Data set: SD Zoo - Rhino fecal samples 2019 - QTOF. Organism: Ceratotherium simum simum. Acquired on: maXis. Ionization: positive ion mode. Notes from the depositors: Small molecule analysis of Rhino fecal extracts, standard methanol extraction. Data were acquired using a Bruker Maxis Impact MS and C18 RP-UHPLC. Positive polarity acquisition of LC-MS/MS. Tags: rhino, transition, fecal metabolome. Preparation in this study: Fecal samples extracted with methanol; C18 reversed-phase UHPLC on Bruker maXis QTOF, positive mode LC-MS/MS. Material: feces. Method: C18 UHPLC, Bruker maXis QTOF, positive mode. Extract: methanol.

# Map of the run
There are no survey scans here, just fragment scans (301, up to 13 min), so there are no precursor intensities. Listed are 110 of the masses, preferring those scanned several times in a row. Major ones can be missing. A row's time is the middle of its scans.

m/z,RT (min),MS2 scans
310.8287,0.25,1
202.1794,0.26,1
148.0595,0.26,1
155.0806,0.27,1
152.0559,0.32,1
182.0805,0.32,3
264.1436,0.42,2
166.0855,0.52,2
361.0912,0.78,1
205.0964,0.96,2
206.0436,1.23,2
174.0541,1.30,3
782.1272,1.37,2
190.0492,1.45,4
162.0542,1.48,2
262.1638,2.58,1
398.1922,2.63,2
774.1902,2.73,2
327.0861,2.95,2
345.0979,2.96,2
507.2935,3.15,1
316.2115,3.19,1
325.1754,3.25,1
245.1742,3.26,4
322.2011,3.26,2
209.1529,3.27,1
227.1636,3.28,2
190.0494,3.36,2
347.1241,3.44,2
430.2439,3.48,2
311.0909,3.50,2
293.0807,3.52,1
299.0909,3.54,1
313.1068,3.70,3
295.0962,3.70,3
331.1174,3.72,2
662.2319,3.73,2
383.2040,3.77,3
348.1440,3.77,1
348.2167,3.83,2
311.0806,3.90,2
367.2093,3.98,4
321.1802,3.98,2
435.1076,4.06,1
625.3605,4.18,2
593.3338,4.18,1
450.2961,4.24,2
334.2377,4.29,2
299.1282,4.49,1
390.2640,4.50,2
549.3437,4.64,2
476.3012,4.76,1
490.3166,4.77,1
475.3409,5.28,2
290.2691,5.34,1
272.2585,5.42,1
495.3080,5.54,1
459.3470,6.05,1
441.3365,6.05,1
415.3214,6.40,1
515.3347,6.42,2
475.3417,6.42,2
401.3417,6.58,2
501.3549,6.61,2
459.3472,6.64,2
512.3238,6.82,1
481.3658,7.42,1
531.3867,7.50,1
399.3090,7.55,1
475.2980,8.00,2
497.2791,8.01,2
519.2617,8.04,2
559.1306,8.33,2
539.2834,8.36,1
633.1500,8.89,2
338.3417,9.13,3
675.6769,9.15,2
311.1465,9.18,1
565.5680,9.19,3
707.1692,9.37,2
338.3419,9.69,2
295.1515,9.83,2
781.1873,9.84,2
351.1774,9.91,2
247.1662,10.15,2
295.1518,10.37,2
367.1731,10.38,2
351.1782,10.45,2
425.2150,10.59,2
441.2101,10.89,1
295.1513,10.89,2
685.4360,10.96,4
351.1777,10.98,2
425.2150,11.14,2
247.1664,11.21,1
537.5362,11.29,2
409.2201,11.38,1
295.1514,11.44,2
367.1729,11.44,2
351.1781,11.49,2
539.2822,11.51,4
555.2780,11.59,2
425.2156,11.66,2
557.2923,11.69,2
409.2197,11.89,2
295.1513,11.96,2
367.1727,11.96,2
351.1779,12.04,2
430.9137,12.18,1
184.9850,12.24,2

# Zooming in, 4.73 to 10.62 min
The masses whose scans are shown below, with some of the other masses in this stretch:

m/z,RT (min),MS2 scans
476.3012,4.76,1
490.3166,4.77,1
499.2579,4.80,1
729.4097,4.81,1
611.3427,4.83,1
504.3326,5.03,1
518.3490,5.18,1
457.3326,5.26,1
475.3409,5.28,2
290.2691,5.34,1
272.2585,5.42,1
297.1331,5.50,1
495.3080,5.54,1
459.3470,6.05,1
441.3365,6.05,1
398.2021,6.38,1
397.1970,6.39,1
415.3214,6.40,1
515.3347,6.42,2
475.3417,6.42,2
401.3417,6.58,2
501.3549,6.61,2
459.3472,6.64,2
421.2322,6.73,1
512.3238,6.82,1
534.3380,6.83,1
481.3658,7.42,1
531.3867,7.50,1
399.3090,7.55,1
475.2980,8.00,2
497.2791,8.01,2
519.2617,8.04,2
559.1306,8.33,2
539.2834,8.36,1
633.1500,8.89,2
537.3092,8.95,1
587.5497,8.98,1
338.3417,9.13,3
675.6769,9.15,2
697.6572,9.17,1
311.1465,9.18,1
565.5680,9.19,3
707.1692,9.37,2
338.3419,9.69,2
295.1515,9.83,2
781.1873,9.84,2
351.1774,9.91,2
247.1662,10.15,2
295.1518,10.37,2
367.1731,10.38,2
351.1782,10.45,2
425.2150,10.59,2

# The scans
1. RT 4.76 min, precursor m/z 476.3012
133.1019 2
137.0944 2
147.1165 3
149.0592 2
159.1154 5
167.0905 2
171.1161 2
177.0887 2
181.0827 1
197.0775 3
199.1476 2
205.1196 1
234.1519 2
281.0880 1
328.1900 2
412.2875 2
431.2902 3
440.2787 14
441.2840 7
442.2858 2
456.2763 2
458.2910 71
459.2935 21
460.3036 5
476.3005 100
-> Likely formula C27H41NO6 ([M+H]+, ion C27H42NO6+).
Assigned peaks: 476.3005 precursor; 458.2910 C27H40NO5+ (loss of H2O); 440.2787 C27H38NO4+ (loss of 2 H2O); 159.1154 C12H15+

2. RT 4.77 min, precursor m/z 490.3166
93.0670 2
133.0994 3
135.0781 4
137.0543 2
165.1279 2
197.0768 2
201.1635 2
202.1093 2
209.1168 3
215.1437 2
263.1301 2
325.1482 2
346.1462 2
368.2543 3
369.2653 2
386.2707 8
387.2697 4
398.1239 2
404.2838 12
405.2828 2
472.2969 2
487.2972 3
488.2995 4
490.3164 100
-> Best ion formula, uncertain: C28H44NO6+. This scan alone may not settle the call.

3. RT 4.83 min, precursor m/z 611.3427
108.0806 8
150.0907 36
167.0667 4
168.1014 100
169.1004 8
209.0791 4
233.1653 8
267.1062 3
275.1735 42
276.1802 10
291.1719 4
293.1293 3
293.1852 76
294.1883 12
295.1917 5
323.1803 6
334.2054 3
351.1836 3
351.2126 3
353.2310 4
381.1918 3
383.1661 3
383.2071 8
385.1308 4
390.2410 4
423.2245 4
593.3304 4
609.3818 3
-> Likely formula C33H46N4O7 ([M+H]+, ion C33H47N4O7+). Class: Tetrapyrroles and derivatives.
Assigned peaks: 293.1852 C16H25N2O3+; 276.1802 C13H26NO5+; 275.1735 C16H23N2O2+; 233.1653 C14H21N2O+; 169.1004 C13H13+; 168.1014 C9H14NO2+; 167.0667 C4H11N2O5+; 150.0907 C9H12NO+; 108.0806 C7H10N+

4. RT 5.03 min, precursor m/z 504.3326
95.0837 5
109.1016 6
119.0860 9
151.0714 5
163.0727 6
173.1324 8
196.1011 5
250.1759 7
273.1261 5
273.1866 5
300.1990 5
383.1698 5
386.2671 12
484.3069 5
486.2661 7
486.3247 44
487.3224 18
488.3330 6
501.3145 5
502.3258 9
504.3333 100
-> Best ion formula, uncertain: C29H46NO6+. This ion alone may not settle the call.

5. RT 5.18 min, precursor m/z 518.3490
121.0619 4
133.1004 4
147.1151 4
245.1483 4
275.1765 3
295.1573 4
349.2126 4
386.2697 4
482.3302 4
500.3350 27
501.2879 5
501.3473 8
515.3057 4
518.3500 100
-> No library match. No confident formula. Neutral losses: H2O to 500.3350. Low-mass fragments fit 133.1004 C10H13+.

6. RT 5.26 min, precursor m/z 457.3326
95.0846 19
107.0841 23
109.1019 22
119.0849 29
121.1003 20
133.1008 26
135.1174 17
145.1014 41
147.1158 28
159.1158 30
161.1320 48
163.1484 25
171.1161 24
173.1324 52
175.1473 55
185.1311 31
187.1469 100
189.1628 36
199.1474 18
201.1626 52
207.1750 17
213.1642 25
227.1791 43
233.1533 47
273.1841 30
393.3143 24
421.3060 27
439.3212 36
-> Likely formula C29H44O4 ([M+H]+, ion C29H45O4+).
Assigned peaks: 439.3212 C29H43O3+ (loss of H2O); 421.3060 C29H41O2+ (loss of 2 H2O); 393.3143 C28H41O+ (loss of CH2O2 + H2O); 273.1841 C18H25O2+ (loss of C11H20O2); 233.1533 C15H21O2+; 227.1791 C17H23+; 213.1642 C16H21+; 201.1626 C15H21+; 199.1474 C15H19+; 189.1628 C14H21+; 187.1469 C14H19+; 185.1311 C14H17+; 175.1473 C13H19+; 173.1324 C13H17+; 171.1161 C13H15+; 163.1484 C12H19+; 161.1320 C12H17+; 159.1158 C12H15+; 147.1158 C11H15+; 145.1014 C11H13+; 135.1174 C10H15+; 133.1008 C10H13+; 121.1003 C9H13+; 119.0849 C9H11+; 109.1019 C8H13+; 107.0841 C8H11+; 95.0846 C7H11+

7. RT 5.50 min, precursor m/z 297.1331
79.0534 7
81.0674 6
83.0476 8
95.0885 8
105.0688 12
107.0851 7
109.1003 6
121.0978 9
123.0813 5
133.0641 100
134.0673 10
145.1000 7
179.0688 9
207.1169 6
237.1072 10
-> Likely formula C15H20O6 ([M+H]+, ion C15H21O6+).
Assigned peaks: 179.0688 C10H11O3+ (loss of C5H10O3); 145.1000 C11H13+ (loss of C4H8O6); 133.0641 C9H9O+ (loss of C6H12O5); 109.1003 C8H13+ (loss of C7H8O6); 107.0851 C8H11+ (loss of C7H10O6); 105.0688 C8H9+ (loss of C7H12O6); 83.0476 C5H7O+; 79.0534 C6H7+

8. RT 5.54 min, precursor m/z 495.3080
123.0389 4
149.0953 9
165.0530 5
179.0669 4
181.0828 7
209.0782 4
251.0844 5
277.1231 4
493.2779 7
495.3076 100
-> Likely formula C29H44O5 ([M+Na]+, ion C29H44NaO5+). This ion alone may not settle the call.
Assigned peaks: 495.3076 precursor; 181.0828 C8H14NaO3+; 179.0669 C8H12NaO3+; 165.0530 C9H9O3+; 149.0953 C10H13O+

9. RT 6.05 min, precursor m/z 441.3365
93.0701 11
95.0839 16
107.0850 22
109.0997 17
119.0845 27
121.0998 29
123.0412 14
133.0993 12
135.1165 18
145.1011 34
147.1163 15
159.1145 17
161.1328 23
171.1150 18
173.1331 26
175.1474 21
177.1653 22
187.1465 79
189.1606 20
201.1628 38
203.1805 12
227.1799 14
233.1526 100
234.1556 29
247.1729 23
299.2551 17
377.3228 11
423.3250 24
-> Composition C29H45O3+; not identified further.
Assigned peaks: 423.3250 C29H43O2+ (loss of H2O); 299.2551 C18H35O3+ (loss of C11H10); 233.1526 C15H21O2+; 227.1799 C17H23+; 201.1628 C15H21+; 187.1465 C14H19+; 175.1474 C13H19+; 171.1150 C13H15+; 161.1328 C12H17+; 159.1145 C12H15+; 147.1163 C11H15+; 145.1011 C11H13+; 135.1165 C10H15+; 133.0993 C10H13+; 121.0998 C9H13+; 119.0845 C9H11+; 109.0997 C8H13+; 107.0850 C8H11+; 95.0839 C7H11+; 93.0701 C7H9+

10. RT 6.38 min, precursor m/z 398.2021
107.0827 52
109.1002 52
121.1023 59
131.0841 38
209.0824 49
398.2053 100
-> Best ion formula, uncertain: C22H30NaO5+. The selected precursor is its M+1 isotope peak.

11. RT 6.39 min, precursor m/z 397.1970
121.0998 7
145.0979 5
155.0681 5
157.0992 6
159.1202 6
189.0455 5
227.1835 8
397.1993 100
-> Best ion formula, uncertain: C22H30NaO5+. This scan alone may not settle the call.
Assigned peaks: 397.1993 precursor; 121.0998 C9H13+

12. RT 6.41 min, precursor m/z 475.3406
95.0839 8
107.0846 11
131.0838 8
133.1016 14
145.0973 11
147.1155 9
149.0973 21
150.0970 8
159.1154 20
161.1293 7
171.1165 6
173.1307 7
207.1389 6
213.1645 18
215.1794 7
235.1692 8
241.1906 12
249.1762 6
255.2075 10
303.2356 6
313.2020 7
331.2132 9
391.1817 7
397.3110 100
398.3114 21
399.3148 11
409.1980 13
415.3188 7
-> Composition C29H47O5+; not identified further.
Assigned peaks: 415.3188 C27H43O3+ (loss of C2H4O2); 397.3110 C27H41O2+ (loss of C2H6O3); 313.2020 C17H29O5+ (loss of C12H18); 255.2075 C19H27+; 235.1692 C15H23O2+; 215.1794 C16H23+; 173.1307 C13H17+; 171.1165 C13H15+; 159.1154 C12H15+; 147.1155 C11H15+; 133.1016 C10H13+; 131.0838 C10H11+; 107.0846 C8H11+; 95.0839 C7H11+

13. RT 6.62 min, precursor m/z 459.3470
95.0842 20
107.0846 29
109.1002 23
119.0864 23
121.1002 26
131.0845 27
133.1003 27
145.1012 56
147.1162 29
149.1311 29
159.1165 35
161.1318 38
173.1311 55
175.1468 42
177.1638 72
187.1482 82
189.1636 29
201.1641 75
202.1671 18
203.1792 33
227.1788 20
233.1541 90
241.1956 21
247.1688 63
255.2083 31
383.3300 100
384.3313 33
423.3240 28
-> Likely formula C29H46O4 ([M+H]+, ion C29H47O4+). Class: Prenol lipids.
Assigned peaks: 423.3240 C29H43O2+ (loss of 2 H2O); 383.3300 C27H43O+ (loss of C2H4O3); 255.2083 C19H27+; 247.1688 C16H23O2+; 241.1956 C18H25+; 233.1541 C15H21O2+; 227.1788 C17H23+; 203.1792 C15H23+; 201.1641 C15H21+; 189.1636 C14H21+; 187.1482 C14H19+; 177.1638 C13H21+; 175.1468 C13H19+; 173.1311 C13H17+; 161.1318 C12H17+; 159.1165 C12H15+; 149.1311 C11H17+; 147.1162 C11H15+; 145.1012 C11H13+; 133.1003 C10H13+; 131.0845 C10H11+; 121.1002 C9H13+; 109.1002 C8H13+; 107.0846 C8H11+; 95.0842 C7H11+

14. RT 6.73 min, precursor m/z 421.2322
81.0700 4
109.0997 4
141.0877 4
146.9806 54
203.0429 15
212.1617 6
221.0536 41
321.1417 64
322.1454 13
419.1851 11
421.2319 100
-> Likely formula C18H39O7P ([M+Na]+, ion C18H39NaO7P+).
Ranked candidates for C18H39O7P [M+Na]+: Tri(butoxyethyl)phosphate, CCCCOCCOP(=O)(OCCOCCCC)OCCOCCCC, p=0.17; not listed, p=0.83
Assigned peaks: 421.2319 precursor; 321.1417 C12H27NaO6P+ (loss of C6H12O); 221.0536 C6H15NaO5P+; 203.0429 C6H13NaO4P+; 146.9806 C2H5NaO4P+; 141.0877 C6H14NaO2+; 109.0997 C8H13+; 81.0700 C6H9+

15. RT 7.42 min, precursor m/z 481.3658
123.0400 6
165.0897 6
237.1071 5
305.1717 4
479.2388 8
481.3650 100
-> Best ion formula, uncertain: C30H50NaO3+. This ion alone may not settle the call.

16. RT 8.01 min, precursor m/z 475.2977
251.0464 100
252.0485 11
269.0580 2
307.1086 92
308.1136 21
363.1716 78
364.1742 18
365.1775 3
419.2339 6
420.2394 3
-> Likely formula C28H43O4P ([M+H]+, ion C28H44O4P+). Class: Organic phosphoric acids and derivatives.
Assigned peaks: 419.2339 C24H36O4P+ (loss of C4H8); 363.1716 C20H28O4P+ (loss of C8H16); 307.1086 C16H20O4P+ (loss of C12H24)

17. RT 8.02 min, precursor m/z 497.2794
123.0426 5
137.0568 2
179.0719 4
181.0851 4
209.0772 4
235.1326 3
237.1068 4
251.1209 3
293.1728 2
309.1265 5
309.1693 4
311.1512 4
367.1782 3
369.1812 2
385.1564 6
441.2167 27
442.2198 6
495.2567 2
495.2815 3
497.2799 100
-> Appears at about the same time as scan 16, and together they fit one molecule, C28H43O4P, as [M+H]+ there and [M+Na]+ here. Going by this scan only: Tentatively Cc1c(C)c(S(=O)(=O)NC(N)=NCCCC(N)C(=O)OC(C)(C)C)c(C)c2c1OC(C)(C)CC2 (C24H40N4O5S, [M+H]+). This scan alone may not settle the call.
Ranked candidates for C24H40N4O5S [M+H]+: Cc1c(C)c(S(=O)(=O)NC(N)=NCCCC(N)C(=O)OC(C)(C)C)c(C)c2c1OC(C)(C)CC2, p=0.53; not listed, p=0.47
Assigned peaks: 497.2799 precursor; 441.2167 C20H33N4O5S+ (loss of C4H8); 369.1812 C18H29N2O4S+ (loss of C6H12N2O); 311.1512 C14H23N4O2S+ (loss of C10H18O3); 309.1265 C15H21N2O3S+ (loss of C9H20N2O2); 293.1728 C17H25O4+; 251.1209 C13H19N2OS+; 181.0851 C10H13O3+; 179.0719 C7H15O3S+; 123.0426 C7H7O2+

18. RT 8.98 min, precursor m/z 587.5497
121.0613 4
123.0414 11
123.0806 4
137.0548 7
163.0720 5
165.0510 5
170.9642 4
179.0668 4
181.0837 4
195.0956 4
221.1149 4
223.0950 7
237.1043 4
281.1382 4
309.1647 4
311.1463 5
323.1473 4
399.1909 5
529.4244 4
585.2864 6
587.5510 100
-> Best ion formula, uncertain: C36H72N2NaO2+. This ion alone may not settle the call.

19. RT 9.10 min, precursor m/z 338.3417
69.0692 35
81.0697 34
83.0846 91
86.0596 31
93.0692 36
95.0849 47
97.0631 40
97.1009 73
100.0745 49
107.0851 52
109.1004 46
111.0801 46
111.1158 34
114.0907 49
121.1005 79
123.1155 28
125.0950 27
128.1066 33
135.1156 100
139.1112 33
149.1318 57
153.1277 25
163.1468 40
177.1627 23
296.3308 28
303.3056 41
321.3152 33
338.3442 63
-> Lipid FA 22:1 amide (C22H43NO, [M+H]+), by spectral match.
Assigned peaks: 321.3152 C22H41O+ (loss of NH3); 303.3056 C22H39+ (loss of H2O + NH3); 177.1627 C13H21+; 163.1468 C12H19+; 153.1277 C10H17O+ (loss of C12H27N); 149.1318 C11H17+; 139.1112 C9H15O+ (loss of C13H29N); 135.1156 C10H15+; 128.1066 C7H14NO+; 125.0950 C8H13O+; 123.1155 C9H15+; 121.1005 C9H13+; 114.0907 C6H12NO+; 111.1158 C8H15+; 111.0801 C7H11O+; 109.1004 C8H13+; 107.0851 C8H11+; 100.0745 C5H10NO+; 97.1009 C7H13+; 97.0631 C6H9O+; 95.0849 C7H11+; 93.0692 C7H9+; 86.0596 C4H8NO+; 83.0846 C6H11+; 81.0697 C6H9+; 69.0692 C5H9+

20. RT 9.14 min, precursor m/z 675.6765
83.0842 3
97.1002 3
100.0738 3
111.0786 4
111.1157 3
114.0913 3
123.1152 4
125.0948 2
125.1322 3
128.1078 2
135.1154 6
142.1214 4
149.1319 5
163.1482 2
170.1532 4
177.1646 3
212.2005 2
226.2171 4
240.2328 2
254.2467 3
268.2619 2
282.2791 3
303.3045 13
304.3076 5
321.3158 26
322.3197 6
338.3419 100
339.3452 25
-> Elutes with scan 19, and the two masses fit one molecule, C22H43NO, as [M+H]+ there and [2M+H]+ here. The ion is then C44H87N2O2+.
Assigned peaks: 338.3419 C22H44NO+; 321.3158 C22H41O+; 303.3045 C22H39+; 226.2171 C14H28NO+; 149.1319 C11H17+; 142.1214 C8H16NO+; 135.1154 C10H15+

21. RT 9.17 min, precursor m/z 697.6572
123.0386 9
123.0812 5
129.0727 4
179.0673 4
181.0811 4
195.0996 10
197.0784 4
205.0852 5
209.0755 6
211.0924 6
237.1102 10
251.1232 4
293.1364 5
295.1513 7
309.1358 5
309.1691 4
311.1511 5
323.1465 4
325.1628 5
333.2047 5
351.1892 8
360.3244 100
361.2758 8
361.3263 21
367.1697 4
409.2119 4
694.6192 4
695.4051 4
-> Elutes with scan 19, and together they fit one molecule, C22H43NO, as [M+H]+ there and [2M+Na]+ here. So this ion is probably C44H86N2NaO2+.

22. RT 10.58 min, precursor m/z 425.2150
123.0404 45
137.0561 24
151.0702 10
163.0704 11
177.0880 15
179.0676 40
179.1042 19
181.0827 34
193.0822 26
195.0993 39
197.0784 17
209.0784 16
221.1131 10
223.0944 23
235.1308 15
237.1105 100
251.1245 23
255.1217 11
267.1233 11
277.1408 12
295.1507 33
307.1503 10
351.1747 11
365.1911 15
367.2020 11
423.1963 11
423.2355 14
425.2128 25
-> Likely formula C20H34O8 ([M+Na]+, ion C20H34NaO8+).
Assigned peaks: 425.2128 precursor; 365.1911 C18H30NaO6+ (loss of C2H4O2); 351.1747 C17H28NaO6+ (loss of C3H6O2); 277.1408 C14H22NaO4+ (loss of C6H12O4); 267.1233 C14H19O5+; 255.1217 C13H19O5+ (loss of C7H15NaO3); 221.1131 C11H18NaO3+; 193.0822 C9H14NaO3+; 181.0827 C8H14NaO3+; 177.0880 C9H14NaO2+; 163.0704 C8H12NaO2+; 137.0561 C6H10NaO2+; 123.0404 C5H8NaO2+

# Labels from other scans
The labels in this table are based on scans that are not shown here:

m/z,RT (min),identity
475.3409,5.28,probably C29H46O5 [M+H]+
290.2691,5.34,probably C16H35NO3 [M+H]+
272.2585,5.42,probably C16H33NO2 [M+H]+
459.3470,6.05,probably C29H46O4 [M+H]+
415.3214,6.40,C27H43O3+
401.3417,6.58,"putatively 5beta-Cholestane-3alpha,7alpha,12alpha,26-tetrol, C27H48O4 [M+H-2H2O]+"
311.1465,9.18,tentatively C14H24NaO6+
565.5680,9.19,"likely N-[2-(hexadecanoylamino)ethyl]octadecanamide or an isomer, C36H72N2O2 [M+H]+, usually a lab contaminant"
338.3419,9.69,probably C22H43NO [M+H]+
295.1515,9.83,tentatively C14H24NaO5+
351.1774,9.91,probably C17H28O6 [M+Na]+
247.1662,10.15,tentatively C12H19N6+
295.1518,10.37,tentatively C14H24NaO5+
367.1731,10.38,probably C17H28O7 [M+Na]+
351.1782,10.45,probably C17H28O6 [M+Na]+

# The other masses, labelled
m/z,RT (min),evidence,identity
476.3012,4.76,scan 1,probably C27H41NO6 [M+H]+
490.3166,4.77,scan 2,tentatively C28H44NO6+
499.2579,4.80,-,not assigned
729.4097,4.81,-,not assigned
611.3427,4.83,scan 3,probably C33H46N4O7 [M+H]+
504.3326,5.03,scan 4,tentatively C29H46NO6+
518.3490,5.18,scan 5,not assigned
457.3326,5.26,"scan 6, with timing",probably [M+H-H2O]+ of the molecule that gives 475.3409 (C29H46O5)
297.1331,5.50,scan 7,probably C15H20O6 [M+H]+
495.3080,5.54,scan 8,probably C29H44O5 [M+Na]+
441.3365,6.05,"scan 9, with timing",probably [M+H-H2O]+ of the molecule that gives 459.3470 (C29H46O4)
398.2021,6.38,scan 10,perhaps an isotope peak of C22H30NaO5+
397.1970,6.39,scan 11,tentatively C22H30NaO5+
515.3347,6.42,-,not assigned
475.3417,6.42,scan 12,C29H47O5+
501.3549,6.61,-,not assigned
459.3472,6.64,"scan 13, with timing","probably C29H46O4 [M+H]+, though it may just be [M+Na]+ of the molecule that gives 401.3417 (C27H48O4)"
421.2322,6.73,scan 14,probably C18H39O7P [M+Na]+
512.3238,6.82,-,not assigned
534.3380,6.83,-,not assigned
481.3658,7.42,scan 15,tentatively C30H50NaO3+
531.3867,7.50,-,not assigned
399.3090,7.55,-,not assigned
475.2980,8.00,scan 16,probably C28H43O4P [M+H]+
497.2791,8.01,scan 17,"tentatively Cc1c(C)c(S(=O)(=O)NC(N)=NCCCC(N)C(=O)OC(C)(C)C)c(C)c2c1OC(C)(C)CC2, C24H40N4O5S [M+H]+"
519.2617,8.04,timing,probably [M+Na]+ of the molecule that gives 497.2791 (C24H40N4O5S)
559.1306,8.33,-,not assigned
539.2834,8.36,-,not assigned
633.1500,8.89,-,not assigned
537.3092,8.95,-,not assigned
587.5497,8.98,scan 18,tentatively C36H72N2NaO2+
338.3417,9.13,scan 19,"putatively FA 22:1 amide, C22H43NO [M+H]+, usually a lab contaminant"
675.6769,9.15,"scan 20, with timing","probably [2M+H]+ of the molecule that gives 338.3417 (putatively FA 22:1 amide), usually a lab contaminant"
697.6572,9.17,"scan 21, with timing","probably [2M+Na]+ of the molecule that gives 338.3417 (putatively FA 22:1 amide), usually a lab contaminant"
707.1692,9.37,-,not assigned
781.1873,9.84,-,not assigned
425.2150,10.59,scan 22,probably C20H34O8 [M+Na]+

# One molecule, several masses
- At 5.28 min, 2 masses probably come from one molecule, C29H46O5: 475.3409 [M+H]+ and 457.3326 [M+H-H2O]+.
- At 6.05 min, 2 masses probably come from one molecule, C29H46O4: 459.3470 [M+H]+ and 441.3365 [M+H-H2O]+.
- At 8.01 min, 2 masses probably come from one molecule, tentatively Cc1c(C)c(S(=O)(=O)NC(N)=NCCCC(N)C(=O)OC(C)(C)C)c(C)c2c1OC(C)(C)CC2 (C24H40N4O5S): 497.2791 [M+H]+ and 519.2617 [M+Na]+.
- At 9.13 min, 3 masses probably come from one molecule, putatively FA 22:1 amide (C22H43NO), usually a lab contaminant: 338.3417 [M+H]+, 675.6769 [2M+H]+ and 697.6572 [2M+Na]+.